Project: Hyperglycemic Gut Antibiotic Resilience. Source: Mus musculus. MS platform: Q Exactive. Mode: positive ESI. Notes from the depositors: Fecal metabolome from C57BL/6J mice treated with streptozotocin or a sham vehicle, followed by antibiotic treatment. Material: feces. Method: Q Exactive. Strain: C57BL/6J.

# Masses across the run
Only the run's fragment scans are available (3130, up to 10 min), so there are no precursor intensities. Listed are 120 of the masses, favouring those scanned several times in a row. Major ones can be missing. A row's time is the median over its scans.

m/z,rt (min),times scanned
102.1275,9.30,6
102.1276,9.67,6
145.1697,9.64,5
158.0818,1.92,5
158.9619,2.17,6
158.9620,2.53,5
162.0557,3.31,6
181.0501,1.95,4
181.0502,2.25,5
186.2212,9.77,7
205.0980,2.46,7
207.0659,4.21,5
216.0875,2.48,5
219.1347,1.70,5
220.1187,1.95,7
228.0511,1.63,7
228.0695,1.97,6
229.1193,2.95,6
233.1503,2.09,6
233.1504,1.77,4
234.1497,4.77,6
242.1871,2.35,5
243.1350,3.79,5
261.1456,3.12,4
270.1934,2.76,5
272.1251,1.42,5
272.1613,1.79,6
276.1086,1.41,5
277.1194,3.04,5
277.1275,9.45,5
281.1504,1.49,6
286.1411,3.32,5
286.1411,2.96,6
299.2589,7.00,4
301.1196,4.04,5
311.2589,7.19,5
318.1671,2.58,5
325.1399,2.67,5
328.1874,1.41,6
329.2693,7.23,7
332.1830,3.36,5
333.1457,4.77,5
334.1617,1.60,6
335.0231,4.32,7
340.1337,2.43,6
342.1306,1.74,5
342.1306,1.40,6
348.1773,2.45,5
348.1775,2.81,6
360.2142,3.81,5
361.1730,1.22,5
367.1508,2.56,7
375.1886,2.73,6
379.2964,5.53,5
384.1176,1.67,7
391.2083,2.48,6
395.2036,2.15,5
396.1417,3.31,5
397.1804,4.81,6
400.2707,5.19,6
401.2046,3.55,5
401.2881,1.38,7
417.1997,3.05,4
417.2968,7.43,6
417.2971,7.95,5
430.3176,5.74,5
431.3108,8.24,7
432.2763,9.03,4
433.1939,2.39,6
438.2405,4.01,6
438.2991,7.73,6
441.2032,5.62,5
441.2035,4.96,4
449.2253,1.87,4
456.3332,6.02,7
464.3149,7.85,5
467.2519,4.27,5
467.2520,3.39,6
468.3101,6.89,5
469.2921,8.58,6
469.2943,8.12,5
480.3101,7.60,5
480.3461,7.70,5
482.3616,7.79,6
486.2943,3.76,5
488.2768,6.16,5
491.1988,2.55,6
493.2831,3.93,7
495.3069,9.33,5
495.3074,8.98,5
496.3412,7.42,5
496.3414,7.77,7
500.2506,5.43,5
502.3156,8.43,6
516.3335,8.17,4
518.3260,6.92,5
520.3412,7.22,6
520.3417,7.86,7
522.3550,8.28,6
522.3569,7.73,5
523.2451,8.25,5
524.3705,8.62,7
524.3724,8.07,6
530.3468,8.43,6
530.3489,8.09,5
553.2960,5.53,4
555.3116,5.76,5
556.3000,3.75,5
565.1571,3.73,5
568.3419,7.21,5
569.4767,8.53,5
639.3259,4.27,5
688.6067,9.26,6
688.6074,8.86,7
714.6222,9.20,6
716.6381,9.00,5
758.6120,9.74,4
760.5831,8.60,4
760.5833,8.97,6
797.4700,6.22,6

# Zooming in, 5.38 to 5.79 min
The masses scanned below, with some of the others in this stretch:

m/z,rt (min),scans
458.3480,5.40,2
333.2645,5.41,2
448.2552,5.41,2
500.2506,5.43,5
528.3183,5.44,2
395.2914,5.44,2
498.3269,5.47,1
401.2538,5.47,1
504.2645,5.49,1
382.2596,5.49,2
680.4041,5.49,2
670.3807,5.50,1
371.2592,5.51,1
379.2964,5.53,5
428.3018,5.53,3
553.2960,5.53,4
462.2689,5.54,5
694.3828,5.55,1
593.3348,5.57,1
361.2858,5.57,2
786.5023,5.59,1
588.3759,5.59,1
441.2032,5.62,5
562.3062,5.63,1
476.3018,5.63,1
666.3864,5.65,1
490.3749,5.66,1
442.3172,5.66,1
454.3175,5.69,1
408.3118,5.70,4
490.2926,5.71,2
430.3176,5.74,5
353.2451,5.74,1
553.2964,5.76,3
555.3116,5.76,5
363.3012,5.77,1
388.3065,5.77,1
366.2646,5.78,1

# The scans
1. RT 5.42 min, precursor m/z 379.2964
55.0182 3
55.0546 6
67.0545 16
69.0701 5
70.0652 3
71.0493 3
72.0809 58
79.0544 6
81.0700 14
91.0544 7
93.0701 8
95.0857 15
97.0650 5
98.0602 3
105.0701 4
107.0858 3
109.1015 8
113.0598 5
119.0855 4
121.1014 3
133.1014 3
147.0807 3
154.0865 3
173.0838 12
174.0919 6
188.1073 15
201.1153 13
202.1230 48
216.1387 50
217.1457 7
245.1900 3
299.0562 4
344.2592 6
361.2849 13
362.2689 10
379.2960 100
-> The ion is C22H39N2O3+.
Peak formulas, by exact mass:
55.0182: C3H3O+
55.0546: C4H7+
67.0545: C5H7+
69.0701: C5H9+
70.0652: C4H8N+
71.0493: C4H7O+
72.0809: C4H10N+
79.0544: C6H7+
81.0700: C6H9+
91.0544: C7H7+
93.0701: C7H9+
95.0857: C7H11+
97.0650: C6H9O+
98.0602: C5H8NO+
105.0701: C8H9+
107.0858: C8H11+
109.1015: C8H13+
113.0598: C6H9O2+
119.0855: C9H11+
121.1014: C9H13+
133.1014: C10H13+
147.0807: C10H11O+
154.0865: C8H12NO2+
173.0838: C11H11NO+•
174.0919: C11H12NO+
188.1073: C12H14NO+
201.1153: C13H15NO+•
202.1230: C13H16NO+
217.1457: C14H19NO+•
245.1900: C17H25O+
344.2592: C22H34NO2+ (loss of H2O + NH3)
361.2849: C22H37N2O2+ (loss of H2O)
362.2689: C22H36NO3+ (loss of NH3)
379.2960: C22H39N2O3+ precursor

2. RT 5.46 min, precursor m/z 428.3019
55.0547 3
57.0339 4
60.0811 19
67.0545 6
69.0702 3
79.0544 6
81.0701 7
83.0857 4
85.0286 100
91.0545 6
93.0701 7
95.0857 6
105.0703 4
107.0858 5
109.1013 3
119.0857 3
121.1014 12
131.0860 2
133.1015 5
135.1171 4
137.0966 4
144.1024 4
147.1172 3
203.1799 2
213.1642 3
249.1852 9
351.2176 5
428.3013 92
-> acylcarnitine; CAR 16:2;O2; C23H41NO6; [M+H]+.
Peak formulas, by exact mass:
60.0811: C3H10N+
67.0545: C5H7+
79.0544: C6H7+
81.0701: C6H9+
83.0857: C6H11+
85.0286: C4H5O2+
91.0545: C7H7+
93.0701: C7H9+
95.0857: C7H11+
107.0858: C8H11+
121.1014: C9H13+
133.1015: C10H13+
137.0966: C9H13O+
144.1024: C7H14NO2+
249.1852: C16H25O2+
351.2176: C20H31O5+
428.3013: C23H42NO6+ precursor

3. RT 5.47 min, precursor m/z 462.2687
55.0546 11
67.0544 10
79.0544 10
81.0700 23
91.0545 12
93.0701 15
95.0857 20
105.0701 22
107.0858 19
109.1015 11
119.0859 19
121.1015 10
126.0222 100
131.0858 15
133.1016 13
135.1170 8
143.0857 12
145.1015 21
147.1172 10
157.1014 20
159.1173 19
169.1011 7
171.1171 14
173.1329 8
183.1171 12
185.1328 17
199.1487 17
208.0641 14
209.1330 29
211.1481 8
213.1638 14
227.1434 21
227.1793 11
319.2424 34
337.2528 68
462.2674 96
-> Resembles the [M+H-2H2O]+ spectrum of Taurocholic acid (CC(CCC(=O)NCCS(=O)(=O)O)C1CCC2C3C(O)CC4CC(O)CCC4(C)C3CC(O)C12C, m/z 480.2778); the precursor differs by -H2O. Ion formula C26H40NO4S+. The scaffold is a hypothesis.
Peak formulas, by exact mass:
55.0546: C4H7+
67.0544: C5H7+
79.0544: C6H7+
81.0700: C6H9+
91.0545: C7H7+
93.0701: C7H9+
95.0857: C7H11+
105.0701: C8H9+
107.0858: C8H11+
109.1015: C8H13+
119.0859: C9H11+
121.1015: C9H13+
126.0222: C2H8NO3S+
131.0858: C10H11+
133.1016: C10H13+
135.1170: C10H15+
143.0857: C11H11+
145.1015: C11H13+
147.1172: C11H15+
157.1014: C12H13+
159.1173: C12H15+
169.1011: C13H13+
171.1171: C13H15+
173.1329: C13H17+
183.1171: C14H15+
185.1328: C14H17+
199.1487: C15H19+
208.0641: C7H14NO4S+
209.1330: C16H17+
211.1481: C16H19+
213.1638: C16H21+
227.1793: C17H23+
319.2424: C24H31+
337.2528: C24H33O+
462.2674: C26H40NO4S+ precursor

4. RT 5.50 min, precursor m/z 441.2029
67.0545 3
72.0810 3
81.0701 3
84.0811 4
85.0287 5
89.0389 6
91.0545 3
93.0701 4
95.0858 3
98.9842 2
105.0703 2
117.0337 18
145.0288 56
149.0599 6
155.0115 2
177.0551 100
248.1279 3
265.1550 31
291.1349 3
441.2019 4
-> [M+H]+ of C24H28N2O6. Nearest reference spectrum Diferuloyl putrescine, COc1cc(C=CC(=O)NCCCCNC(=O)C=Cc2ccc(O)c(OC)c2)ccc1O; the fit is partial, so an isomer is as likely. Class: Benzenoids / Phenols.
Peak formulas, by exact mass:
117.0337: C8H5O+
145.0288: C9H5O2+
149.0599: C9H9O2+
177.0551: C10H9O3+
248.1279: C14H18NO3+
265.1550: C14H21N2O3+
291.1349: C15H19N2O4+
441.2019: C24H29N2O6+ precursor

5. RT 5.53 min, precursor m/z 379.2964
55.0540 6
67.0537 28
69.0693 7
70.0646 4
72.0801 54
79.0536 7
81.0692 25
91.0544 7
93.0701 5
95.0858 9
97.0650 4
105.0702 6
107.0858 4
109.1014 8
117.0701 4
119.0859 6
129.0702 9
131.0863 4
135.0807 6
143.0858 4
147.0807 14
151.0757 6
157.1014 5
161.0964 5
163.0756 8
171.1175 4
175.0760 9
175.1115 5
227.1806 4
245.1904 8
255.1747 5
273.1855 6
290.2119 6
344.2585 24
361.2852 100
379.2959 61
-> Likely formula C22H38N2O3 ([M+H]+, ion C22H39N2O3+).
Peak formulas, by exact mass:
55.0540: C4H7+
67.0537: C5H7+
69.0693: C5H9+
70.0646: C4H8N+
72.0801: C4H10N+
79.0536: C6H7+
81.0692: C6H9+
91.0544: C7H7+
93.0701: C7H9+
95.0858: C7H11+
97.0650: C6H9O+
105.0702: C8H9+
109.1014: C8H13+
117.0701: C9H9+
119.0859: C9H11+
129.0702: C10H9+
135.0807: C9H11O+
147.0807: C10H11O+
151.0757: C9H11O2+
157.1014: C12H13+
161.0964: C11H13O+
163.0756: C10H11O2+
171.1175: C13H15+
175.0760: C11H11O2+
175.1115: C12H15O+
245.1904: C17H25O+
290.2119: C18H28NO2+ (loss of C4H11NO)
344.2585: C22H34NO2+ (loss of H2O + NH3)
361.2852: C22H37N2O2+ (loss of H2O)
379.2959: C22H39N2O3+ precursor

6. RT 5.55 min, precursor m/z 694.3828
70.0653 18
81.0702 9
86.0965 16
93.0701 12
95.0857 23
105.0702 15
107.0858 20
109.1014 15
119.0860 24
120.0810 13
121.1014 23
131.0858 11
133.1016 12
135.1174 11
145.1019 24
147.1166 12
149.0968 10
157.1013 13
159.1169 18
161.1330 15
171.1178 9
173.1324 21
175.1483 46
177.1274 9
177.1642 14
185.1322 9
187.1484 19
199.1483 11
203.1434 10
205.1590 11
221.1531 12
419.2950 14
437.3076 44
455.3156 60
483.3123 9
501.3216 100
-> Likely formula C36H52O12 ([M+NH4]+, ion C36H56NO12+).
Peak formulas, by exact mass:
81.0702: C6H9+
93.0701: C7H9+
95.0857: C7H11+
105.0702: C8H9+
107.0858: C8H11+
109.1014: C8H13+
119.0860: C9H11+
121.1014: C9H13+
131.0858: C10H11+
133.1016: C10H13+
135.1174: C10H15+
145.1019: C11H13+
147.1166: C11H15+
149.0968: C10H13O+
157.1013: C12H13+
159.1169: C12H15+
161.1330: C12H17+
171.1178: C13H15+
173.1324: C13H17+
175.1483: C13H19+
177.1274: C12H17O+
177.1642: C13H21+
185.1322: C14H17+
187.1484: C14H19+
199.1483: C15H19+
203.1434: C14H19O+
205.1590: C14H21O+
221.1531: C14H21O2+
419.2950: C29H39O2+
437.3076: C29H41O3+
455.3156: C29H43O4+
483.3123: C30H43O5+
501.3216: C30H45O6+

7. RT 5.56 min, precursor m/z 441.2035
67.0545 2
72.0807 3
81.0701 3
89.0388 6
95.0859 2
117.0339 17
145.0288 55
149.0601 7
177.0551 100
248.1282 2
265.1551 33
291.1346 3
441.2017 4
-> Tentative: Diferuloyl putrescine (C24H28N2O6, [M+H]+), COc1cc(C=CC(=O)NCCCCNC(=O)C=Cc2ccc(O)c(OC)c2)ccc1O, or a close isomer. Class: Benzenoids / Phenols.
Peak formulas, by exact mass:
117.0339: C8H5O+
145.0288: C9H5O2+
149.0601: C9H9O2+
177.0551: C10H9O3+
248.1282: C14H18NO3+
265.1551: C14H21N2O3+
291.1346: C15H19N2O4+
441.2017: C24H29N2O6+ precursor

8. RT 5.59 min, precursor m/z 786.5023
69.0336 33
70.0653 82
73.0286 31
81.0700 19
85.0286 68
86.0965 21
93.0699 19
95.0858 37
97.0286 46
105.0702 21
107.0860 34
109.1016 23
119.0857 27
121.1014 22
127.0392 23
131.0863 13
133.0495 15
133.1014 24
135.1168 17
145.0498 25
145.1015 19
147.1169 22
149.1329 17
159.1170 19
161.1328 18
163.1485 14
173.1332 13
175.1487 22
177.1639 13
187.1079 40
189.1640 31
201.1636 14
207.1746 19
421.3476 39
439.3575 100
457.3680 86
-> The ion is C41H72NO13+. Likely class: Prenol lipids.
Peak formulas, by exact mass:
69.0336: C4H5O+
73.0286: C3H5O2+
81.0700: C6H9+
85.0286: C4H5O2+
93.0699: C7H9+
95.0858: C7H11+
97.0286: C5H5O2+
105.0702: C8H9+
107.0860: C8H11+
109.1016: C8H13+
119.0857: C9H11+
121.1014: C9H13+
127.0392: C6H7O3+
131.0863: C10H11+
133.0495: C5H9O4+
133.1014: C10H13+
135.1168: C10H15+
145.0498: C6H9O4+
145.1015: C11H13+
147.1169: C11H15+
149.1329: C11H17+
159.1170: C12H15+
161.1328: C12H17+
163.1485: C12H19+
173.1332: C13H17+
175.1487: C13H19+
177.1639: C13H21+
189.1640: C14H21+
201.1636: C15H21+
207.1746: C14H23O+
421.3476: C30H45O+
439.3575: C30H47O2+
457.3680: C30H49O3+

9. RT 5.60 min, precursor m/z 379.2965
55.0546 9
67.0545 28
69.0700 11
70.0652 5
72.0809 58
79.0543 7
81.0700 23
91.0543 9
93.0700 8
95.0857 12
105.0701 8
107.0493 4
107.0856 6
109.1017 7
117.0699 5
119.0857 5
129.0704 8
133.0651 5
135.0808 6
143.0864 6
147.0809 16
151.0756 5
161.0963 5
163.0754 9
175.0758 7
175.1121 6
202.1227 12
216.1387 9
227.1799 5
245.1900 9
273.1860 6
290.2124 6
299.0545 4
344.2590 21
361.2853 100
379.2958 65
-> Likely formula C22H38N2O3 ([M+H]+, ion C22H39N2O3+).
Peak formulas, by exact mass:
55.0546: C4H7+
67.0545: C5H7+
69.0700: C5H9+
70.0652: C4H8N+
72.0809: C4H10N+
79.0543: C6H7+
81.0700: C6H9+
91.0543: C7H7+
93.0700: C7H9+
95.0857: C7H11+
105.0701: C8H9+
107.0493: C7H7O+
107.0856: C8H11+
109.1017: C8H13+
117.0699: C9H9+
119.0857: C9H11+
129.0704: C10H9+
133.0651: C9H9O+
135.0808: C9H11O+
143.0864: C11H11+
147.0809: C10H11O+
151.0756: C9H11O2+
161.0963: C11H13O+
163.0754: C10H11O2+
175.0758: C11H11O2+
175.1121: C12H15O+
202.1227: C13H16NO+
245.1900: C17H25O+
290.2124: C18H28NO2+ (loss of C4H11NO)
344.2590: C22H34NO2+ (loss of H2O + NH3)
361.2853: C22H37N2O2+ (loss of H2O)
379.2958: C22H39N2O3+ precursor

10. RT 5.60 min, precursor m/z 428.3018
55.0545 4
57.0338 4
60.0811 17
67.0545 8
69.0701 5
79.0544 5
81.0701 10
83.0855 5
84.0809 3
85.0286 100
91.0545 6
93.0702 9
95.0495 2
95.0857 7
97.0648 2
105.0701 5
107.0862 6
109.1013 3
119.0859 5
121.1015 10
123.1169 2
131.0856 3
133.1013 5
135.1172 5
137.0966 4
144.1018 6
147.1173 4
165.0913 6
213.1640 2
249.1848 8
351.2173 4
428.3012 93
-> [M+H]+ of CAR 16:2;O2, C23H41NO6 (rule-based lipid annotation). The places of the oxygens and of any double bond are not determined.
Peak formulas, by exact mass:
60.0811: C3H10N+
67.0545: C5H7+
69.0701: C5H9+
79.0544: C6H7+
81.0701: C6H9+
83.0855: C6H11+
85.0286: C4H5O2+
91.0545: C7H7+
93.0702: C7H9+
95.0857: C7H11+
105.0701: C8H9+
107.0862: C8H11+
119.0859: C9H11+
121.1015: C9H13+
133.1013: C10H13+
135.1172: C10H15+
137.0966: C9H13O+
144.1018: C7H14NO2+
165.0913: C10H13O2+
249.1848: C16H25O2+
428.3012: C23H42NO6+ precursor

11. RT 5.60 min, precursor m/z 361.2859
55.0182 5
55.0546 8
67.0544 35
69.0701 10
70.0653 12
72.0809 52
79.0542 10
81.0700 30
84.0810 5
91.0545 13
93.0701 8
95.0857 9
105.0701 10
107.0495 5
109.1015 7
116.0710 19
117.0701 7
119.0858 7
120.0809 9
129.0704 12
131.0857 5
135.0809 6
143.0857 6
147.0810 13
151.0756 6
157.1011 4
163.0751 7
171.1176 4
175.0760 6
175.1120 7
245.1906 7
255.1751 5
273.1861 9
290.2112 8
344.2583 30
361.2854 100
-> Comes out with scan 5, and together they fit one molecule, C22H38N2O3, as [M+H]+ there and [M+H-H2O]+ here. So this ion is probably C22H37N2O2+.
Peak formulas, by exact mass:
55.0182: C3H3O+
55.0546: C4H7+
67.0544: C5H7+
69.0701: C5H9+
70.0653: C4H8N+
72.0809: C4H10N+
79.0542: C6H7+
81.0700: C6H9+
84.0810: C5H10N+
91.0545: C7H7+
93.0701: C7H9+
95.0857: C7H11+
105.0701: C8H9+
107.0495: C7H7O+
109.1015: C8H13+
116.0710: C5H10NO2+
117.0701: C9H9+
119.0858: C9H11+
120.0809: C8H10N+
129.0704: C10H9+
131.0857: C10H11+
135.0809: C9H11O+
143.0857: C11H11+
147.0810: C10H11O+
151.0756: C9H11O2+
157.1011: C12H13+
163.0751: C10H11O2+
171.1176: C13H15+
175.0760: C11H11O2+
175.1120: C12H15O+
245.1906: C17H25O+
273.1861: C18H25O2+ (loss of C4H12N2)
290.2112: C18H28NO2+ (loss of C4H9N)
344.2583: C22H34NO2+ (loss of NH3)
361.2854: C22H37N2O2+ precursor

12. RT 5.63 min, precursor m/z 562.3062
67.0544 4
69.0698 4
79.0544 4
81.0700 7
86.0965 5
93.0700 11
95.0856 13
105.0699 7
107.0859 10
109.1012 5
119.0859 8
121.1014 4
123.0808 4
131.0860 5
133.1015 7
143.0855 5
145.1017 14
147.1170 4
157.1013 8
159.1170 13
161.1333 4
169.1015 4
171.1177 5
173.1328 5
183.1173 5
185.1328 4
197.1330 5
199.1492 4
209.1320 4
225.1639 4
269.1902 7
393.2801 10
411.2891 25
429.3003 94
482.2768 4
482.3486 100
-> Tentative composition C27H48NO9S+.
Peak formulas, by exact mass:
69.0698: C5H9+
81.0700: C6H9+
93.0700: C7H9+
95.0856: C7H11+
105.0699: C8H9+
107.0859: C8H11+
109.1012: C8H13+
119.0859: C9H11+
121.1014: C9H13+
123.0808: C8H11O+
131.0860: C10H11+
133.1015: C10H13+
143.0855: C11H11+
145.1017: C11H13+
157.1013: C12H13+
159.1170: C12H15+
169.1015: C13H13+
171.1177: C13H15+
173.1328: C13H17+
183.1173: C14H15+
197.1330: C15H17+
199.1492: C15H19+
209.1320: C16H17+
225.1639: C17H21+
269.1902: C19H25O+
482.3486: C27H48NO6+ (loss of SO3)

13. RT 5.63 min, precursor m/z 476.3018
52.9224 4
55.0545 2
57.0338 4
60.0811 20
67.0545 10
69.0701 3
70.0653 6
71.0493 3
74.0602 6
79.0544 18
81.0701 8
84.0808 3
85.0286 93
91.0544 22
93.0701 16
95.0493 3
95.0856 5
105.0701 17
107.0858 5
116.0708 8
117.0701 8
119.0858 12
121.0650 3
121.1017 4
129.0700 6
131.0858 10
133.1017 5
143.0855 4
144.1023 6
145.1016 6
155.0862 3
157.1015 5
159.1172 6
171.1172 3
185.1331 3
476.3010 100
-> Tentatively the lipid CAR 20:6;O2 (C27H41NO6, [M+H]+).
Peak formulas, by exact mass:
57.0338: C3H5O+
60.0811: C3H10N+
67.0545: C5H7+
70.0653: C4H8N+
74.0602: C3H8NO+
79.0544: C6H7+
81.0701: C6H9+
85.0286: C4H5O2+
91.0544: C7H7+
93.0701: C7H9+
95.0856: C7H11+
105.0701: C8H9+
107.0858: C8H11+
116.0708: C5H10NO2+
117.0701: C9H9+
119.0858: C9H11+
129.0700: C10H9+
131.0858: C10H11+
133.1017: C10H13+
143.0855: C11H11+
144.1023: C7H14NO2+
145.1016: C11H13+
157.1015: C12H13+
159.1172: C12H15+
476.3010: C27H42NO6+ precursor

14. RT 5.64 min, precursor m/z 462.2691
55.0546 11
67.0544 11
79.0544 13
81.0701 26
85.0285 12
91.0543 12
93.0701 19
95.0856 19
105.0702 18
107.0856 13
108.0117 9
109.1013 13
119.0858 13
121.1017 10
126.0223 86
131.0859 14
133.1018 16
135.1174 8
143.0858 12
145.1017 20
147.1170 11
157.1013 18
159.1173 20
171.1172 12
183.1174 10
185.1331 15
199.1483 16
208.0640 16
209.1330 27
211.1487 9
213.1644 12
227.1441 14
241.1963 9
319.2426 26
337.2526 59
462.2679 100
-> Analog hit: Taurocholic acid | CC(CCC(=O)NCCS(=O)(=O)O)C1CCC2C3C(O)CC4CC(O)CCC4(C)C3CC(O)C12C | [M+H-2H2O]+ | delta -18.0106 | -H2O. That gives C26H40NO4S+. Treat the relationship as a lead only.
Peak formulas, by exact mass:
55.0546: C4H7+
67.0544: C5H7+
79.0544: C6H7+
81.0701: C6H9+
91.0543: C7H7+
93.0701: C7H9+
95.0856: C7H11+
105.0702: C8H9+
107.0856: C8H11+
108.0117: C2H6NO2S+
109.1013: C8H13+
119.0858: C9H11+
121.1017: C9H13+
126.0223: C2H8NO3S+
131.0859: C10H11+
133.1018: C10H13+
135.1174: C10H15+
143.0858: C11H11+
145.1017: C11H13+
147.1170: C11H15+
157.1013: C12H13+
159.1173: C12H15+
171.1172: C13H15+
183.1174: C14H15+
185.1331: C14H17+
199.1483: C15H19+
208.0640: C7H14NO4S+
209.1330: C16H17+
211.1487: C16H19+
213.1644: C16H21+
241.1963: C18H25+
319.2426: C24H31+
337.2526: C24H33O+
462.2679: C26H40NO4S+ precursor

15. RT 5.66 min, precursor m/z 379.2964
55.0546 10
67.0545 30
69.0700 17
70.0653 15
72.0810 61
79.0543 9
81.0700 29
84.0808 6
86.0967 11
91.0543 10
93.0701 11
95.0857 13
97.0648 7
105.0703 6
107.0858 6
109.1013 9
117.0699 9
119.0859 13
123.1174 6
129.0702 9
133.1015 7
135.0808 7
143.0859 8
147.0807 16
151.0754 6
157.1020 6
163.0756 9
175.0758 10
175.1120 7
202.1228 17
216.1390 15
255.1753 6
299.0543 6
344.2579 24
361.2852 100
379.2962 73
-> Tentative composition C22H39N2O3+.
Peak formulas, by exact mass:
55.0546: C4H7+
67.0545: C5H7+
69.0700: C5H9+
70.0653: C4H8N+
72.0810: C4H10N+
79.0543: C6H7+
81.0700: C6H9+
84.0808: C5H10N+
86.0967: C5H12N+
91.0543: C7H7+
93.0701: C7H9+
95.0857: C7H11+
97.0648: C6H9O+
105.0703: C8H9+
107.0858: C8H11+
109.1013: C8H13+
117.0699: C9H9+
119.0859: C9H11+
123.1174: C9H15+
129.0702: C10H9+
133.1015: C10H13+
135.0808: C9H11O+
143.0859: C11H11+
147.0807: C10H11O+
151.0754: C9H11O2+
157.1020: C12H13+
163.0756: C10H11O2+
175.0758: C11H11O2+
175.1120: C12H15O+
202.1228: C13H16NO+
344.2579: C22H34NO2+ (loss of H2O + NH3)
361.2852: C22H37N2O2+ (loss of H2O)
379.2962: C22H39N2O3+ precursor

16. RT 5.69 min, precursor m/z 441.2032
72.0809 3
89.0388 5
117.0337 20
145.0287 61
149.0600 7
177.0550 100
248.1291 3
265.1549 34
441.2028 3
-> Level 3: C24H28N2O6 | [M+H]+ | Diferuloyl putrescine or isomer | COc1cc(C=CC(=O)NCCCCNC(=O)C=Cc2ccc(O)c(OC)c2)ccc1O. Belongs to Benzenoids > Phenols.
Peak formulas, by exact mass:
117.0337: C8H5O+
145.0287: C9H5O2+
149.0600: C9H9O2+
177.0550: C10H9O3+
248.1291: C14H18NO3+
265.1549: C14H21N2O3+
441.2028: C24H29N2O6+ precursor

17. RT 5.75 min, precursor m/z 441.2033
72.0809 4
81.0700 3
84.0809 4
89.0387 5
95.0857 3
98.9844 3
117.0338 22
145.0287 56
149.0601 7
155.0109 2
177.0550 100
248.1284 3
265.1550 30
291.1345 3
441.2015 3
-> C24H28N2O6, [M+H]+: Diferuloyl putrescine or an isomer (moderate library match). COc1cc(C=CC(=O)NCCCCNC(=O)C=Cc2ccc(O)c(OC)c2)ccc1O. Class: Phenols.
Peak formulas, by exact mass:
117.0338: C8H5O+
145.0287: C9H5O2+
149.0601: C9H9O2+
177.0550: C10H9O3+
248.1284: C14H18NO3+
265.1550: C14H21N2O3+
291.1345: C15H19N2O4+
441.2015: C24H29N2O6+ precursor

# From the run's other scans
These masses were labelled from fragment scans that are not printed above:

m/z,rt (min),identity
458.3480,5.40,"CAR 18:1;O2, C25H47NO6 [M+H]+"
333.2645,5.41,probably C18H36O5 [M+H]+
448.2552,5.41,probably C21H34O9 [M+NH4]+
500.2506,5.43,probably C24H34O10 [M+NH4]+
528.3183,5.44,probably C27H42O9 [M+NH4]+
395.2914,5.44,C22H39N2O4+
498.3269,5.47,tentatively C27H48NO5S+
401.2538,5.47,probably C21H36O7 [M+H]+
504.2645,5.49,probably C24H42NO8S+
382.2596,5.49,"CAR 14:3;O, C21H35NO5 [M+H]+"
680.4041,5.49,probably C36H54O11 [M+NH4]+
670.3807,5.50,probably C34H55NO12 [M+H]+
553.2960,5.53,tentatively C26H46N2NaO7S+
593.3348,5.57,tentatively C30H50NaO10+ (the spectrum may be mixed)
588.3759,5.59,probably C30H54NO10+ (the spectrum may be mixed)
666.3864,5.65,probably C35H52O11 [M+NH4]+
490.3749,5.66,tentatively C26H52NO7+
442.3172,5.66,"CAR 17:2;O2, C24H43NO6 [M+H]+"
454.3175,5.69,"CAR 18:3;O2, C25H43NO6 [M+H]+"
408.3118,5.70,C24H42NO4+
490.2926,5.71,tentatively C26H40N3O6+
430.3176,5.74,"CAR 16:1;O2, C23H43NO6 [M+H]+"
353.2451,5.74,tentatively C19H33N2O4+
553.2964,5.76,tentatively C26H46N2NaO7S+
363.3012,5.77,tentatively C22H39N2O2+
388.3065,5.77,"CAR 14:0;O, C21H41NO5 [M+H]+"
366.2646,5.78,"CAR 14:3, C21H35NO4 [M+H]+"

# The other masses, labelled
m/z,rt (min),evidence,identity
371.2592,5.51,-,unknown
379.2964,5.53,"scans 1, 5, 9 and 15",probably C22H38N2O3 [M+H]+
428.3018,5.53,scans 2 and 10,"CAR 16:2;O2, C23H41NO6 [M+H]+"
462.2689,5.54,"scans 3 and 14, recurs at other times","C26H40NO4S+ (perhaps background, or a peak's tail)"
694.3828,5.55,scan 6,probably C36H52O12 [M+NH4]+
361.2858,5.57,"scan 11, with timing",probably [M+H-H2O]+ of the molecule that gives 379.2964 (C22H38N2O3)
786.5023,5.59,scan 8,C41H72NO13+
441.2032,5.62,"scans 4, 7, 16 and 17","tentatively Diferuloyl putrescine or an isomer, C24H28N2O6 [M+H]+"
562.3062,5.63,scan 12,tentatively C27H48NO9S+
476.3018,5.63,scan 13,"tentatively CAR 20:6;O2, C27H41NO6 [M+H]+"
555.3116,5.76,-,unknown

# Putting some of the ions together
- At 5.53 min, 2 masses probably come from one molecule, C22H38N2O3: 379.2964 [M+H]+ and 361.2858 [M+H-H2O]+.